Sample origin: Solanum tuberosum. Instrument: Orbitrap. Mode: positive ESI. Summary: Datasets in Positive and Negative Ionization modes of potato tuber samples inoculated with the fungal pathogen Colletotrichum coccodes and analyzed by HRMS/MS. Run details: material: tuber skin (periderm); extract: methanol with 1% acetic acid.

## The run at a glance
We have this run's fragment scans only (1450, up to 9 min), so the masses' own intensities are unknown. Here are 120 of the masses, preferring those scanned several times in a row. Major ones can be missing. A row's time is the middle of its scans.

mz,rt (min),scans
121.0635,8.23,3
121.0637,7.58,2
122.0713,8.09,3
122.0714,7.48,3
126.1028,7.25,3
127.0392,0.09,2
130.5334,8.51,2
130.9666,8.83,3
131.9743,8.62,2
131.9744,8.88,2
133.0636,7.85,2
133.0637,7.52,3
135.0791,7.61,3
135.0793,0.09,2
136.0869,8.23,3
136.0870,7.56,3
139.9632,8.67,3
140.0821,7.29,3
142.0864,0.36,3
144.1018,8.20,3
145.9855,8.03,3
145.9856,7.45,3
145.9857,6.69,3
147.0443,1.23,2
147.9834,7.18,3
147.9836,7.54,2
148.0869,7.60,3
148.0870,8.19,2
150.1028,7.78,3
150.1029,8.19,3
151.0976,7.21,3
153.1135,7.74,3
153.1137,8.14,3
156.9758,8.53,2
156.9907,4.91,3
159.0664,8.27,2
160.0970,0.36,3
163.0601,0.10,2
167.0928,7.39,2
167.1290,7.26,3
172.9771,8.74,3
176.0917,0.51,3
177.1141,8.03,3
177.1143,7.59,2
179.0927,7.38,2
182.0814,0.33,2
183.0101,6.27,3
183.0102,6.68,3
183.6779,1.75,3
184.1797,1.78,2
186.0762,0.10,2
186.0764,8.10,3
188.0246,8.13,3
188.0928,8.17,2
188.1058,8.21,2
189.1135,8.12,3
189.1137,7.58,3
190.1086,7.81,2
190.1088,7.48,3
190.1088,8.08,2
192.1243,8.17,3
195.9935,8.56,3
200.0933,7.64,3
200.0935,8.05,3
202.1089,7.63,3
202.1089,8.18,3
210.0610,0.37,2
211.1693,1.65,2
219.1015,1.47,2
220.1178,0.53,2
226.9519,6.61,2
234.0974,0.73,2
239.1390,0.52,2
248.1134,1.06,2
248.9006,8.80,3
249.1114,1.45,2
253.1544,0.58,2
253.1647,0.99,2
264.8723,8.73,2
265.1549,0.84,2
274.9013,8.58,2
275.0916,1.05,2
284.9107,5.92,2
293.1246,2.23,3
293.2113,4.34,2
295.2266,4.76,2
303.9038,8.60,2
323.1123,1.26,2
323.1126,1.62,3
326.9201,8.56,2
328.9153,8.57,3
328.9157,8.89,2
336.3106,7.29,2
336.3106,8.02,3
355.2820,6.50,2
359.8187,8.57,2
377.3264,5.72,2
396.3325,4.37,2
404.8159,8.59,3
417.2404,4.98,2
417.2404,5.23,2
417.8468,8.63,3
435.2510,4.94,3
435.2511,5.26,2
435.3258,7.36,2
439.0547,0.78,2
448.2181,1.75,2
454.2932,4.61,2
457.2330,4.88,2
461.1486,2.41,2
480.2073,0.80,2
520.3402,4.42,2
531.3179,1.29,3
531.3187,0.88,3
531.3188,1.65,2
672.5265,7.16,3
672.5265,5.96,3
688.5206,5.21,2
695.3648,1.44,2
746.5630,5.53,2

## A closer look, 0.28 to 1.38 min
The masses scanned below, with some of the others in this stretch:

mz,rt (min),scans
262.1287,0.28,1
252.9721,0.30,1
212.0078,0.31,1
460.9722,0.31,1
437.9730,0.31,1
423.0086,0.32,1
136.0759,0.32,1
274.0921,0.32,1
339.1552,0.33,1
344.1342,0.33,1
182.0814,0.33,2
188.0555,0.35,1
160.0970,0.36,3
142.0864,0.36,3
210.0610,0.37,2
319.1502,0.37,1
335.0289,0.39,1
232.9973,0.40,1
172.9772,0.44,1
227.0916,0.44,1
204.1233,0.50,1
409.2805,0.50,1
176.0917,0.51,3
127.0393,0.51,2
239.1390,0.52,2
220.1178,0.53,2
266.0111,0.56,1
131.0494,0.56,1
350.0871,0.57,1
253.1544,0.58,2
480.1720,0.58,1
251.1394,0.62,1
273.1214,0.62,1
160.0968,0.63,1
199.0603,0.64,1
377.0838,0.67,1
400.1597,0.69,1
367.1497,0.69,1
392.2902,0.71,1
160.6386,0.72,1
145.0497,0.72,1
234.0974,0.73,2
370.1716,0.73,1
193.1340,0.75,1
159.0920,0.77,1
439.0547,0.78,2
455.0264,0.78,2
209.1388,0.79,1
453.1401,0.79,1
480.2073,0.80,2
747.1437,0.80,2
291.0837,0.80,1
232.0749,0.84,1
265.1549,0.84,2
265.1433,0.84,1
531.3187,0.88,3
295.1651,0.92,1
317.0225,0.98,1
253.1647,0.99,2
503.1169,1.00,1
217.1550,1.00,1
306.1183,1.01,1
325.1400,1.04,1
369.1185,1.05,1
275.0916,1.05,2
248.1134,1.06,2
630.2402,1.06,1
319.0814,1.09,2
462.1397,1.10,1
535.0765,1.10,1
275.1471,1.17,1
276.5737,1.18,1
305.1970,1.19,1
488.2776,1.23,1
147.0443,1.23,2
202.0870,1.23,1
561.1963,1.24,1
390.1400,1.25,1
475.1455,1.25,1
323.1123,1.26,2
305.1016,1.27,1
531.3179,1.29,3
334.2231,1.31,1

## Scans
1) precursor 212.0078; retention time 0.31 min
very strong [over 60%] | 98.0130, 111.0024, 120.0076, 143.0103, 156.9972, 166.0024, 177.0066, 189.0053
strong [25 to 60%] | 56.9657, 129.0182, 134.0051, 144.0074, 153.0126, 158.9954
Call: Precursor loses CH2O2 to 166.0024. No confident formula. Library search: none.

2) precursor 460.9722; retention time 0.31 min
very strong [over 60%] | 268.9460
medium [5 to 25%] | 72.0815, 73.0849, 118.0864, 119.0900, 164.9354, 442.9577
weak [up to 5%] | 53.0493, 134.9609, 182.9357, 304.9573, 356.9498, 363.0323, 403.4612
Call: By mass alone: 118.0864 C5H12NO2+, 72.0815 C4H10N+. No confident formula. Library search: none.

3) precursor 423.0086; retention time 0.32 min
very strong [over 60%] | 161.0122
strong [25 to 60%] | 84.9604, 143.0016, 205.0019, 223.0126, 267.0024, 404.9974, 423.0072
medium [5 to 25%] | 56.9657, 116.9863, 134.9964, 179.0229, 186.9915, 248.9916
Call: Reads as metal adduct ion.

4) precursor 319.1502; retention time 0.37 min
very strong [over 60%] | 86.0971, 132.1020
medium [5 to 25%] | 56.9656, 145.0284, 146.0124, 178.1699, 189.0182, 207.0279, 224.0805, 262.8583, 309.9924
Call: Ion C13H23N2O7+, likely [M+H]+ of C13H22N2O7; structure open. Class: Carboxylic acids and derivatives. A better scan would help confirm this.
Peak formulas, by exact mass:
- 86.0971: C5H12N+
- 132.1020: C6H14NO2+
- 145.0284: C9H5O2+
- 224.0805: C10H12N2O4+•

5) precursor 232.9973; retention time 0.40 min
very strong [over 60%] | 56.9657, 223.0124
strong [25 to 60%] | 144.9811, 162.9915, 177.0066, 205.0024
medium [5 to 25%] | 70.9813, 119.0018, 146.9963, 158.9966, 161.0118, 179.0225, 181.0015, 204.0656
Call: Probably not a sample metabolite as such: calcium adduct ion, CaC6H9O7+.

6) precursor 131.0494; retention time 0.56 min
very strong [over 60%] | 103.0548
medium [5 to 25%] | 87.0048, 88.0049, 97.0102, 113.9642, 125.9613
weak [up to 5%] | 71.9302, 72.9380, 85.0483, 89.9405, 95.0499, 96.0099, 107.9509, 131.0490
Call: Ion formula C9H7O+; adduct and structure open. A better scan would help confirm this.
Structure candidates for C9H8O2 [M+H-H2O]+, most likely first:
- Cinnamic acid, O=C(O)C=Cc1ccccc1 (33%)
- other (67%)
Peak formulas, by exact mass:
- 103.0548: C8H7+
- 131.0490: C9H7O+ (precursor)

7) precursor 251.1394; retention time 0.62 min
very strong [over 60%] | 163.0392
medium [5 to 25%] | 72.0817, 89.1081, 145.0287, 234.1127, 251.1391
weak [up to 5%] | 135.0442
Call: C13H18N2O3, seen as [M+H]+. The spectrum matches Caffeoyl putrescin, NCCCCNC(=O)C=Cc1ccc(O)c(O)c1 (MSI level 2).
Peak formulas, by exact mass:
- 72.0817: C4H10N+ (piece *CCCCN)
- 89.1081: C4H13N2+ (piece *NCCCCN)
- 135.0442: C8H7O2+ (piece *C=Cc1ccc(O)c(O)c1)
- 163.0392: C9H7O3+ caffeoyl acylium
- 234.1127: C13H16NO3+
- 251.1391: C13H19N2O3+ (precursor)

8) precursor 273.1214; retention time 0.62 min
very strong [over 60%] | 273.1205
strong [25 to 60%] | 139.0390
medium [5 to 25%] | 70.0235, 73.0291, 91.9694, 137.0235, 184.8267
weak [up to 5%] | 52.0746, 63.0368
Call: Comes out with scan 7, and together they fit one molecule, C13H18N2O3, as [M+H]+ there and [M+Na]+ here. That would make the ion C13H18N2NaO3+.
Peak formulas, by exact mass:
- 73.0291: C3H5O2+
- 137.0235: C7H5O3+
- 139.0390: C7H7O3+
- 273.1205: C13H18N2NaO3+ (precursor)

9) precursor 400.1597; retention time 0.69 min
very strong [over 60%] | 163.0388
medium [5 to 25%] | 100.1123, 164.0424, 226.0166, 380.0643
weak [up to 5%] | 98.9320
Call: Ion C18H26NO9+, likely [M+NH4]+ of C18H22O9; structure open. A better scan would help confirm this.
Structure candidates for C18H22O9 [M+NH4]+, most likely first:
- Ethyl chlorogenate, CCOC(=O)C1(O)CC(O)C(O)C(OC(=O)C=Cc2ccc(O)c(O)c2)C1 (8%)
- CC1(C)OCC(C(CC(O)C(=O)O)OC(=O)C=Cc2ccc(O)c(O)c2)O1 (3%)
- Ethyl 4-O-caffeoylquinate, CCOC(=O)C1(O)CC(O)C(OC(=O)C=Cc2ccc(O)c(O)c2)C(O)C1 (3%)
- other (86%)
Peak formulas, by exact mass:
- 163.0388: C9H7O3+

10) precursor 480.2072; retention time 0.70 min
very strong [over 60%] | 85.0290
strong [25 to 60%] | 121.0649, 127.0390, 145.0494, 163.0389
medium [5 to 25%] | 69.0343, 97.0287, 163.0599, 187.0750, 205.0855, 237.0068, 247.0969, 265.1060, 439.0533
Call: Tentatively OCC1OC(OCCc2ccc(OC3OC(CO)C(O)C(O)C3O)cc2)C(O)C(O)C1O or a related isomer (C20H30O12, [M+NH4]+).
Peak formulas, by exact mass:
- 69.0343: C4H5O+
- 85.0290: C4H5O2+
- 97.0287: C5H5O2+
- 121.0649: C8H9O+
- 127.0390: C6H7O3+
- 145.0494: C6H9O4+
- 163.0389: C9H7O3+
- 163.0599: C6H11O5+
- 187.0750: C12H11O2+
- 205.0855: C12H13O3+
- 247.0969: C14H15O4+

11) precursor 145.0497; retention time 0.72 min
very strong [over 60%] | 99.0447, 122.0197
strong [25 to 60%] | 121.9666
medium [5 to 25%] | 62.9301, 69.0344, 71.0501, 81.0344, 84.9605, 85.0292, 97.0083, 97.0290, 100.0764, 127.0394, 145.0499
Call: Ion formula C6H9O4+; adduct and structure open. Much of the strong signal is not assigned to this ion.

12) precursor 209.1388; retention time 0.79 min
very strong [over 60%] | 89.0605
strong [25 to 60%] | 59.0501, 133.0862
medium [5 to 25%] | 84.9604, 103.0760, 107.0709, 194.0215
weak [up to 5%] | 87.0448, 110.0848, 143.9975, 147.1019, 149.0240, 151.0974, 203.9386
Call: Likely COCCOCCOCCOCCO (C9H20O5, [M+H]+).
Structure candidates for C9H20O5 [M+H]+, most likely first:
- COCCOCCOCCOCCO (80%)
- other (20%)
Peak formulas, by exact mass:
- 59.0501: C3H7O+
- 89.0605: C4H9O2+
- 103.0760: C5H11O2+ (piece *CCOCCOC)
- 107.0709: C4H11O3+ (piece *OCCOCCO)
- 133.0862: C6H13O3+

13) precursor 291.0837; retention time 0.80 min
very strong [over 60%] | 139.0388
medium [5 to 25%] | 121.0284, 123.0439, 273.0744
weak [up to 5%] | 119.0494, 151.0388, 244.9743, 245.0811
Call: Tentative composition C13H16NaO6+.
Peak formulas, by exact mass:
- 121.0284: C7H5O2+
- 123.0439: C7H7O2+
- 139.0388: C7H7O3+
- 151.0388: C8H7O3+
- 273.0744: C13H14NaO5+

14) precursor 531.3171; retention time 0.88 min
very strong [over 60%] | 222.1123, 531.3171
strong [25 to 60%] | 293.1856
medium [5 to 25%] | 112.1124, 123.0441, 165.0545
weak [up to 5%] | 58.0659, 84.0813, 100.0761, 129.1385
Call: Level 2: Kukoamine A | C28H42N4O6 | [M+H]+ | O=C(CCc1ccc(O)c(O)c1)NCCCNCCCCNCCCNC(=O)CCc1ccc(O)c(O)c1 The isomer Kukoamine B (NCCCN(CCCCNCCCNC(=O)CCc1ccc(O)c(O)c1)C(=O)CCc1ccc(O)c(O)c1) fits about as well. Compound class: Benzenoids > Phenols.
Peak formulas, by exact mass:
- 58.0659: C3H8N+
- 84.0813: C5H10N+
- 100.0761: C5H10NO+
- 112.1124: C7H14N+
- 123.0441: C7H7O2+
- 129.1385: C7H17N2+
- 165.0545: C9H9O3+
- 222.1123: C12H16NO3+
- 293.1856: C16H25N2O3+
- 531.3171: C28H43N4O6+ (precursor)

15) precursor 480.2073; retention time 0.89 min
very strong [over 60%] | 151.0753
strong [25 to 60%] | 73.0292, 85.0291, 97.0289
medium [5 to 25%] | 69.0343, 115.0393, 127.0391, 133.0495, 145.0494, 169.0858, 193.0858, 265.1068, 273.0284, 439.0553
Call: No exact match. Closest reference: 2-(4-Methoxyphenyl)ethyl 6-O-alpha-L-arabinopyranosyl-beta-D-glucopyranoside, COc1ccc(CCOC2OC(COC3OCC(O)C(O)C3O)C(O)C(O)C2O)cc1 ([M+NH4]+ 464.2126), shifted by +15.9949 (+O). Formula C20H30O12, [M+NH4]+. The scaffold is a hypothesis.
Peak formulas, by exact mass:
- 69.0343: C4H5O+
- 73.0292: C3H5O2+
- 85.0291: C4H5O2+
- 97.0289: C5H5O2+
- 115.0393: C5H7O3+
- 127.0391: C6H7O3+
- 133.0495: C5H9O4+
- 145.0494: C6H9O4+
- 151.0753: C9H11O2+
- 169.0858: C9H13O3+
- 193.0858: C11H13O3+

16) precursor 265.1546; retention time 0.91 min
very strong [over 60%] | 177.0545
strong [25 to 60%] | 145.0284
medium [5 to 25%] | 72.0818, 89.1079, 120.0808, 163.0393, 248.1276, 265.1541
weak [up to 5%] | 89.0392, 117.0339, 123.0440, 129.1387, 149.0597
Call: Neutral formula C14H20N2O3 ([M+H]+); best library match Feruloylputrescine, SMILES COc1cc(C=CC(=O)NCCCCN)ccc1O. Belongs to Phenylpropanoids and polyketides / Cinnamic acids and derivatives.
Peak formulas, by exact mass:
- 72.0818: C4H10N+ (piece *CCCCN)
- 89.1079: C4H13N2+ (piece *NCCCCN)
- 117.0339: C8H5O+
- 145.0284: C9H5O2+
- 177.0545: C10H9O3+ feruloyl acylium
- 248.1276: C14H18NO3+
- 265.1541: C14H21N2O3+ (precursor)

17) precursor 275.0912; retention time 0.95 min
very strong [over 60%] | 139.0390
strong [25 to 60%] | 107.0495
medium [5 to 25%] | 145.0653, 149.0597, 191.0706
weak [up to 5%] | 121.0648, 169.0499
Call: [M+H]+ of Afzelechin (C15H14O5); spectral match. Oc1ccc(C2Oc3cc(O)cc(O)c3CC2O)cc1. Compound class: Phenylpropanoids and polyketides / Flavonoids.
Peak formulas, by exact mass:
- 107.0495: C7H7O+ hydroxybenzyl
- 121.0648: C8H9O+
- 139.0390: C7H7O3+
- 145.0653: C10H9O+
- 149.0597: C9H9O2+
- 169.0499: C8H9O4+
- 191.0706: C11H11O3+

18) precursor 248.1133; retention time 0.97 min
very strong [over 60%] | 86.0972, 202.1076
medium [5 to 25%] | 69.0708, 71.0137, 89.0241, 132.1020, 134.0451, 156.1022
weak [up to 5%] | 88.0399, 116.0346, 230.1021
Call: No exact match. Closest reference: 2-(3-carboxypropanoylamino)-3-methylpentanoic acid, CCC(C)C(NC(=O)CCC(=O)O)C(=O)O ([M+H]+ 232.1179), shifted by +15.9949 (+O). Formula C10H17NO6, [M+H]+. Likely change: an extra oxygen (hydroxylated or oxidized form). The link is tentative.
Peak formulas, by exact mass:
- 69.0708: C5H9+
- 71.0137: C3H3O2+
- 86.0972: C5H12N+
- 88.0399: C3H6NO2+
- 89.0241: C3H5O3+
- 116.0346: C4H6NO3+
- 132.1020: C6H14NO2+
- 134.0451: C4H8NO4+
- 202.1076: C9H16NO4+
- 230.1021: C10H16NO5+

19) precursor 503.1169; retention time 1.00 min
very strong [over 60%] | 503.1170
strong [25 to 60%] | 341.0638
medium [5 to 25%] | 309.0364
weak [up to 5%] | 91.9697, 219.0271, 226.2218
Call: Tentative composition C22H24NaO12+.
Peak formulas, by exact mass:
- 309.0364: C15H10NaO6+
- 341.0638: C16H14NaO7+
- 503.1170: C22H24NaO12+ (precursor)

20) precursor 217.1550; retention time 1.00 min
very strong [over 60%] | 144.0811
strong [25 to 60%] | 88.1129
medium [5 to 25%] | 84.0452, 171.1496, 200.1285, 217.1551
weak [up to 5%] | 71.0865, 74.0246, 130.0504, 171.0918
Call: Ion C10H21N2O3+, likely [M+H]+ of C10H20N2O3; structure open. Much of the strong signal is not assigned to this ion.

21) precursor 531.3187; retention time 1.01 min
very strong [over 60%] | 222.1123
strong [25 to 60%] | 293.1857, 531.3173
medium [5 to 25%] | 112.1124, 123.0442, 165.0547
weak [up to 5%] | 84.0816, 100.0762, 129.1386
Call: Level 2: Kukoamine A | C28H42N4O6 | [M+H]+ | c1(CCC(=O)NCCCNCCCCNCCCNC(=O)CCc2ccc(O)c(O)c2)ccc(O)c(O)c1 The isomer Kukoamine B (NCCCN(CCCCNCCCNC(=O)CCc1ccc(O)c(O)c1)C(=O)CCc1ccc(O)c(O)c1) fits about as well. Belongs to Benzenoids / Phenols.
Peak formulas, by exact mass:
- 84.0816: C5H10N+
- 100.0762: C5H10NO+
- 112.1124: C7H14N+
- 123.0442: C7H7O2+
- 129.1386: C7H17N2+
- 165.0547: C9H9O3+
- 222.1123: C12H16NO3+
- 293.1857: C16H25N2O3+
- 531.3173: C28H43N4O6+ (precursor)

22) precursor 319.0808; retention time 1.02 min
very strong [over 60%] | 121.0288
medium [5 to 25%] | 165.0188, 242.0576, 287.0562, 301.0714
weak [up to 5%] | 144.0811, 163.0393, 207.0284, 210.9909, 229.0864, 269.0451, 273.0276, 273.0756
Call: Ion C16H15O7+, likely [M+H]+ of C16H14O7; structure open.
Peak formulas, by exact mass:
- 121.0288: C7H5O2+
- 165.0188: C8H5O4+
- 229.0864: C14H13O3+
- 242.0576: C14H10O4+•
- 287.0562: C15H11O6+
- 301.0714: C16H13O6+

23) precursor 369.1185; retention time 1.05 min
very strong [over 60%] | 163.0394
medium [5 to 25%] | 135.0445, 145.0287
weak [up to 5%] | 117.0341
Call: Ion C17H21O9+, likely [M+H]+ of C17H20O9; structure open.
Peak formulas, by exact mass:
- 135.0445: C8H7O2+
- 145.0287: C9H5O2+
- 163.0394: C9H7O3+

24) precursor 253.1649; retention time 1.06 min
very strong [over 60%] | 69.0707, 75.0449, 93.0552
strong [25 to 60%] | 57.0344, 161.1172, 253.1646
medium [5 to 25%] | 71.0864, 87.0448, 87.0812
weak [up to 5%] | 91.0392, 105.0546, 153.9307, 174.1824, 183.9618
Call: Ion C11H25O6+, likely [M+H]+ of C11H24O6; structure open. Class: Glycerolipids.
Structure candidates for C11H24O6 [M+H]+, most likely first:
- CC(C)(COCC(O)CO)COCC(O)CO (18%)
- 3-[5-(2,3-dihydroxypropoxy)pentoxy]propane-1,2-diol, OCC(O)COCCCCCOCC(O)CO (13%)
- 3-[2-(2,3-dihydroxypropoxymethyl)butoxy]propane-1,2-diol, CCC(COCC(O)CO)COCC(O)CO (7%)
- other (62%)
Peak formulas, by exact mass:
- 57.0344: C3H5O+
- 69.0707: C5H9+
- 71.0864: C5H11+
- 75.0449: C3H7O2+
- 87.0448: C4H7O2+
- 87.0812: C5H11O+
- 93.0552: C3H9O3+
- 105.0546: C4H9O3+
- 161.1172: C8H17O3+
- 253.1646: C11H25O6+ (precursor)

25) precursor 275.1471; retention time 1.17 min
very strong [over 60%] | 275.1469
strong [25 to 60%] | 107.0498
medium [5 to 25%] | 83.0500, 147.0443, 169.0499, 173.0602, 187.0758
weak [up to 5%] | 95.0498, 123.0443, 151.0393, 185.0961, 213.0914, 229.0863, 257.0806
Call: Tentative composition C11H24NaO6+. This ion alone may not settle the call.

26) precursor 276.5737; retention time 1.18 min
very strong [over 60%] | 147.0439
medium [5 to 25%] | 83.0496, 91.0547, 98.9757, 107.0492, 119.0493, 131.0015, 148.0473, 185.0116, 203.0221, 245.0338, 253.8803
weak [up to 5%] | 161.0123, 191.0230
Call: No confident formula. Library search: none.

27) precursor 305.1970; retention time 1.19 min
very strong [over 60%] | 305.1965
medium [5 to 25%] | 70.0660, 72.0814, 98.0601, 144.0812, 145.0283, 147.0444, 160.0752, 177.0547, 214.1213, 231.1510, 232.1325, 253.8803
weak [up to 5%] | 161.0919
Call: Ranked ion formulas (unconfirmed): C16H25N4O2+, score 0.63. The first would be C16H24N4O2 as [M+H]+. If C16H25N4O2+: fragments: 231.1510 C14H19N2O+, 147.0444 C9H7O2+, 145.0283 C9H5O2+, 144.0812 C10H10N+, 98.0601 C5H8NO+, 72.0814 C4H10N+, 70.0660 C4H8N+. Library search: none.

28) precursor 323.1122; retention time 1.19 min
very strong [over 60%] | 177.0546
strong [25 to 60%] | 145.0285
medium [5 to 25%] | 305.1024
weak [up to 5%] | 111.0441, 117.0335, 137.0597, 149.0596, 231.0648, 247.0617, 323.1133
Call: Ion formula C16H19O7+; adduct and structure open. Class: Cinnamic acids and derivatives.
Peak formulas, by exact mass:
- 117.0335: C8H5O+
- 137.0597: C8H9O2+
- 145.0285: C9H5O2+
- 177.0546: C10H9O3+
- 231.0648: C13H11O4+
- 305.1024: C16H17O6+
- 323.1133: C16H19O7+ (precursor)

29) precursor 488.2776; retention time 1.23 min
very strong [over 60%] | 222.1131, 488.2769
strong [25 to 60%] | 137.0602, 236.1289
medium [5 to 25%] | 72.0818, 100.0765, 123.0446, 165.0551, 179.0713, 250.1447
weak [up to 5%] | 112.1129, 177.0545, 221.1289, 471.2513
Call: Ion formula C26H38N3O6+; adduct and structure open. Class: Phenols.
Peak formulas, by exact mass:
- 72.0818: C4H10N+
- 100.0765: C5H10NO+
- 123.0446: C7H7O2+
- 137.0602: C8H9O2+
- 165.0551: C9H9O3+
- 179.0713: C10H11O3+
- 221.1289: C12H17N2O2+
- 222.1131: C12H16NO3+
- 236.1289: C13H18NO3+
- 250.1447: C14H20NO3+
- 488.2769: C26H38N3O6+ (precursor)

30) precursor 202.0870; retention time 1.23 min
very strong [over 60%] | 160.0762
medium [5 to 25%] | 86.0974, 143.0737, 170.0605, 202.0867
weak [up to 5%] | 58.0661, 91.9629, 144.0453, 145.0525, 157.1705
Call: Ion formula C12H12NO2+; adduct and structure open. Class: Indoles and derivatives.
Peak formulas, by exact mass:
- 160.0762: C10H10NO+
- 170.0605: C11H8NO+
- 202.0867: C12H12NO2+ (precursor)

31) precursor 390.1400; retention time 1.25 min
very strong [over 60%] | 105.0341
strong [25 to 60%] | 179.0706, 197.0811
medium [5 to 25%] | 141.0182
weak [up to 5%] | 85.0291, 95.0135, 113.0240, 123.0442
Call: Ion C16H24NO10+, likely [M+NH4]+ of C16H20O10; structure open. Class: Organooxygen compounds.
Peak formulas, by exact mass:
- 105.0341: C7H5O+
- 123.0442: C7H7O2+
- 141.0182: C6H5O4+
- 179.0706: C10H11O3+
- 197.0811: C10H13O4+

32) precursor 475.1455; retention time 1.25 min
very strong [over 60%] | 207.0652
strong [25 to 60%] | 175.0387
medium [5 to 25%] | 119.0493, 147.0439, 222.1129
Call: Ion formula C20H27O13+; adduct and structure open.
Peak formulas, by exact mass:
- 119.0493: C8H7O+
- 147.0439: C9H7O2+
- 175.0387: C10H7O3+
- 207.0652: C11H11O4+

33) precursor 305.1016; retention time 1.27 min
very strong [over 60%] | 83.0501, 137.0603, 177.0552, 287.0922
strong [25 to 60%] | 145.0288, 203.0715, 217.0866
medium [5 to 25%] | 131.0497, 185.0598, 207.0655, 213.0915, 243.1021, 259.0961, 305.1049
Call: Ion formula C16H17O6+; adduct and structure open.
Peak formulas, by exact mass:
- 83.0501: C5H7O+
- 131.0497: C9H7O+
- 137.0603: C8H9O2+
- 145.0288: C9H5O2+
- 177.0552: C10H9O3+
- 185.0598: C12H9O2+
- 203.0715: C12H11O3+
- 207.0655: C11H11O4+
- 213.0915: C14H13O2+
- 217.0866: C13H13O3+
- 243.1021: C15H15O3+
- 259.0961: C15H15O4+
- 287.0922: C16H15O5+
- 305.1049: C16H17O6+ (precursor)

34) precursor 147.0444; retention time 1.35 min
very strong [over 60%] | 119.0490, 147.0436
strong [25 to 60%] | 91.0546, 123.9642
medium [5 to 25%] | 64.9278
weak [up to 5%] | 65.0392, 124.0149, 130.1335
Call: Ion formula C9H7O2+; adduct and structure open.
Peak formulas, by exact mass:
- 91.0546: C7H7+
- 119.0490: C8H7O+
- 147.0436: C9H7O2+ (precursor)

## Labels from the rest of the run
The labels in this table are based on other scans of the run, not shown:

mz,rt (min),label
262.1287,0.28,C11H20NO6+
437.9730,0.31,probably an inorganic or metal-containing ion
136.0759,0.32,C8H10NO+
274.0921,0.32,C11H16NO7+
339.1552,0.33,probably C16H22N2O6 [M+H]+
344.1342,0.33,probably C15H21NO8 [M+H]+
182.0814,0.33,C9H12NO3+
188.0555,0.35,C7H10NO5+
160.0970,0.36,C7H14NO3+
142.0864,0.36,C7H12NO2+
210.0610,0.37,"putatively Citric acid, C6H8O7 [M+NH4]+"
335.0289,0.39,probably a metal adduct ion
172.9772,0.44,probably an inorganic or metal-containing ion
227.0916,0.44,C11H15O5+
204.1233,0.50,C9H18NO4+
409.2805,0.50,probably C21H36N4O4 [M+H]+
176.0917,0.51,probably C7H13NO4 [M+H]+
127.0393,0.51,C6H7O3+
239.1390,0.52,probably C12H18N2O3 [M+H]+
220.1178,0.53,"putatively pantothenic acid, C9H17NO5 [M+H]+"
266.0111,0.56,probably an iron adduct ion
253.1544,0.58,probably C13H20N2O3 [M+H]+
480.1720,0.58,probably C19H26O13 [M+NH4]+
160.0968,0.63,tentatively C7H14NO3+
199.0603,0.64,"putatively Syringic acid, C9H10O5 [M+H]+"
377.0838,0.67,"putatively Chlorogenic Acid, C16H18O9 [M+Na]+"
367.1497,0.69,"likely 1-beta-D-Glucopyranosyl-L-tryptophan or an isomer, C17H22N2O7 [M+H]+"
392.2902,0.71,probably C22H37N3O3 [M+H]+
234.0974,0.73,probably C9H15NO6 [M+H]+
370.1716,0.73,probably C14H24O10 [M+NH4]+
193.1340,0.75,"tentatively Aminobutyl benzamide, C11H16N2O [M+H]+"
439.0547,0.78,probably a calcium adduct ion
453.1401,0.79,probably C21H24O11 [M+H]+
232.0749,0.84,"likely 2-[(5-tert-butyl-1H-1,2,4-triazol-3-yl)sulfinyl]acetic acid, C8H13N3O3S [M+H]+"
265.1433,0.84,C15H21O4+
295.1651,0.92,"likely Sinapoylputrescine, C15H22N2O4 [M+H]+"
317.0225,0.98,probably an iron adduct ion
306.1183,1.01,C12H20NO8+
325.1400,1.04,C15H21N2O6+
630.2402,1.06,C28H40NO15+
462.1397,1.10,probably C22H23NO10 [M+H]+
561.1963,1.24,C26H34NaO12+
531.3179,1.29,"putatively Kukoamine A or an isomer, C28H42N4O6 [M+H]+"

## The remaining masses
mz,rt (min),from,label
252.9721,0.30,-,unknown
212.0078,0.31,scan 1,unknown
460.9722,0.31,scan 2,unknown
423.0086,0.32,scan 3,probably a metal adduct ion
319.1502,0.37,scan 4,probably C13H22N2O7 [M+H]+
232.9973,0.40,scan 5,probably a calcium adduct ion
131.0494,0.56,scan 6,probably C9H7O+
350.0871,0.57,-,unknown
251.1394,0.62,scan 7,"putatively Caffeoyl putrescin, C13H18N2O3 [M+H]+"
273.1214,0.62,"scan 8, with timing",probably [M+Na]+ of the molecule that gives 251.1394 (putatively Caffeoyl putrescin)
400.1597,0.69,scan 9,probably C18H22O9 [M+NH4]+
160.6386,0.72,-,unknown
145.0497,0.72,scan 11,probably C6H9O4+ (the spectrum may be mixed)
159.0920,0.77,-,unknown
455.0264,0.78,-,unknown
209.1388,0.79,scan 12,"likely COCCOCCOCCOCCO, C9H20O5 [M+H]+, usually a lab contaminant"
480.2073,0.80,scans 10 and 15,"tentatively OCC1OC(OCCc2ccc(OC3OC(CO)C(O)C(O)C3O)cc2)C(O)C(O)C1O or an isomer, C20H30O12 [M+NH4]+"
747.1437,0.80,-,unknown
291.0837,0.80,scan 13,tentatively C13H16NaO6+
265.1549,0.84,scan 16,"putatively Feruloylputrescine, C14H20N2O3 [M+H]+"
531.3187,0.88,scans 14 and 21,"putatively Kukoamine A or an isomer, C28H42N4O6 [M+H]+"
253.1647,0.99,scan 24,probably C11H24O6 [M+H]+
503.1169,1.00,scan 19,tentatively C22H24NaO12+
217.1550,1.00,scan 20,probably C10H20N2O3 [M+H]+ (the spectrum may be mixed)
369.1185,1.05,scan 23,probably C17H20O9 [M+H]+
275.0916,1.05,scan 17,"putatively Afzelechin, C15H14O5 [M+H]+"
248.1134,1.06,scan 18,probably C10H17NO6 [M+H]+
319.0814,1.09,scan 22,probably C16H14O7 [M+H]+
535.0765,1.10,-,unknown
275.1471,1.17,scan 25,tentatively C11H24NaO6+
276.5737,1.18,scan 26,unknown
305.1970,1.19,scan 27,unknown
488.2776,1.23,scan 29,C26H38N3O6+
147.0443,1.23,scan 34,C9H7O2+
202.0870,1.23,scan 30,C12H12NO2+
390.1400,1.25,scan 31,probably C16H20O10 [M+NH4]+
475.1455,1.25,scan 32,C20H27O13+
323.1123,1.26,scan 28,C16H19O7+
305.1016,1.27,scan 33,C16H17O6+
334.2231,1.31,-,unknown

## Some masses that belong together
- At 0.62 min, 2 masses probably come from one molecule, putatively Caffeoyl putrescin (C13H18N2O3): 251.1394 [M+H]+ and 273.1214 [M+Na]+.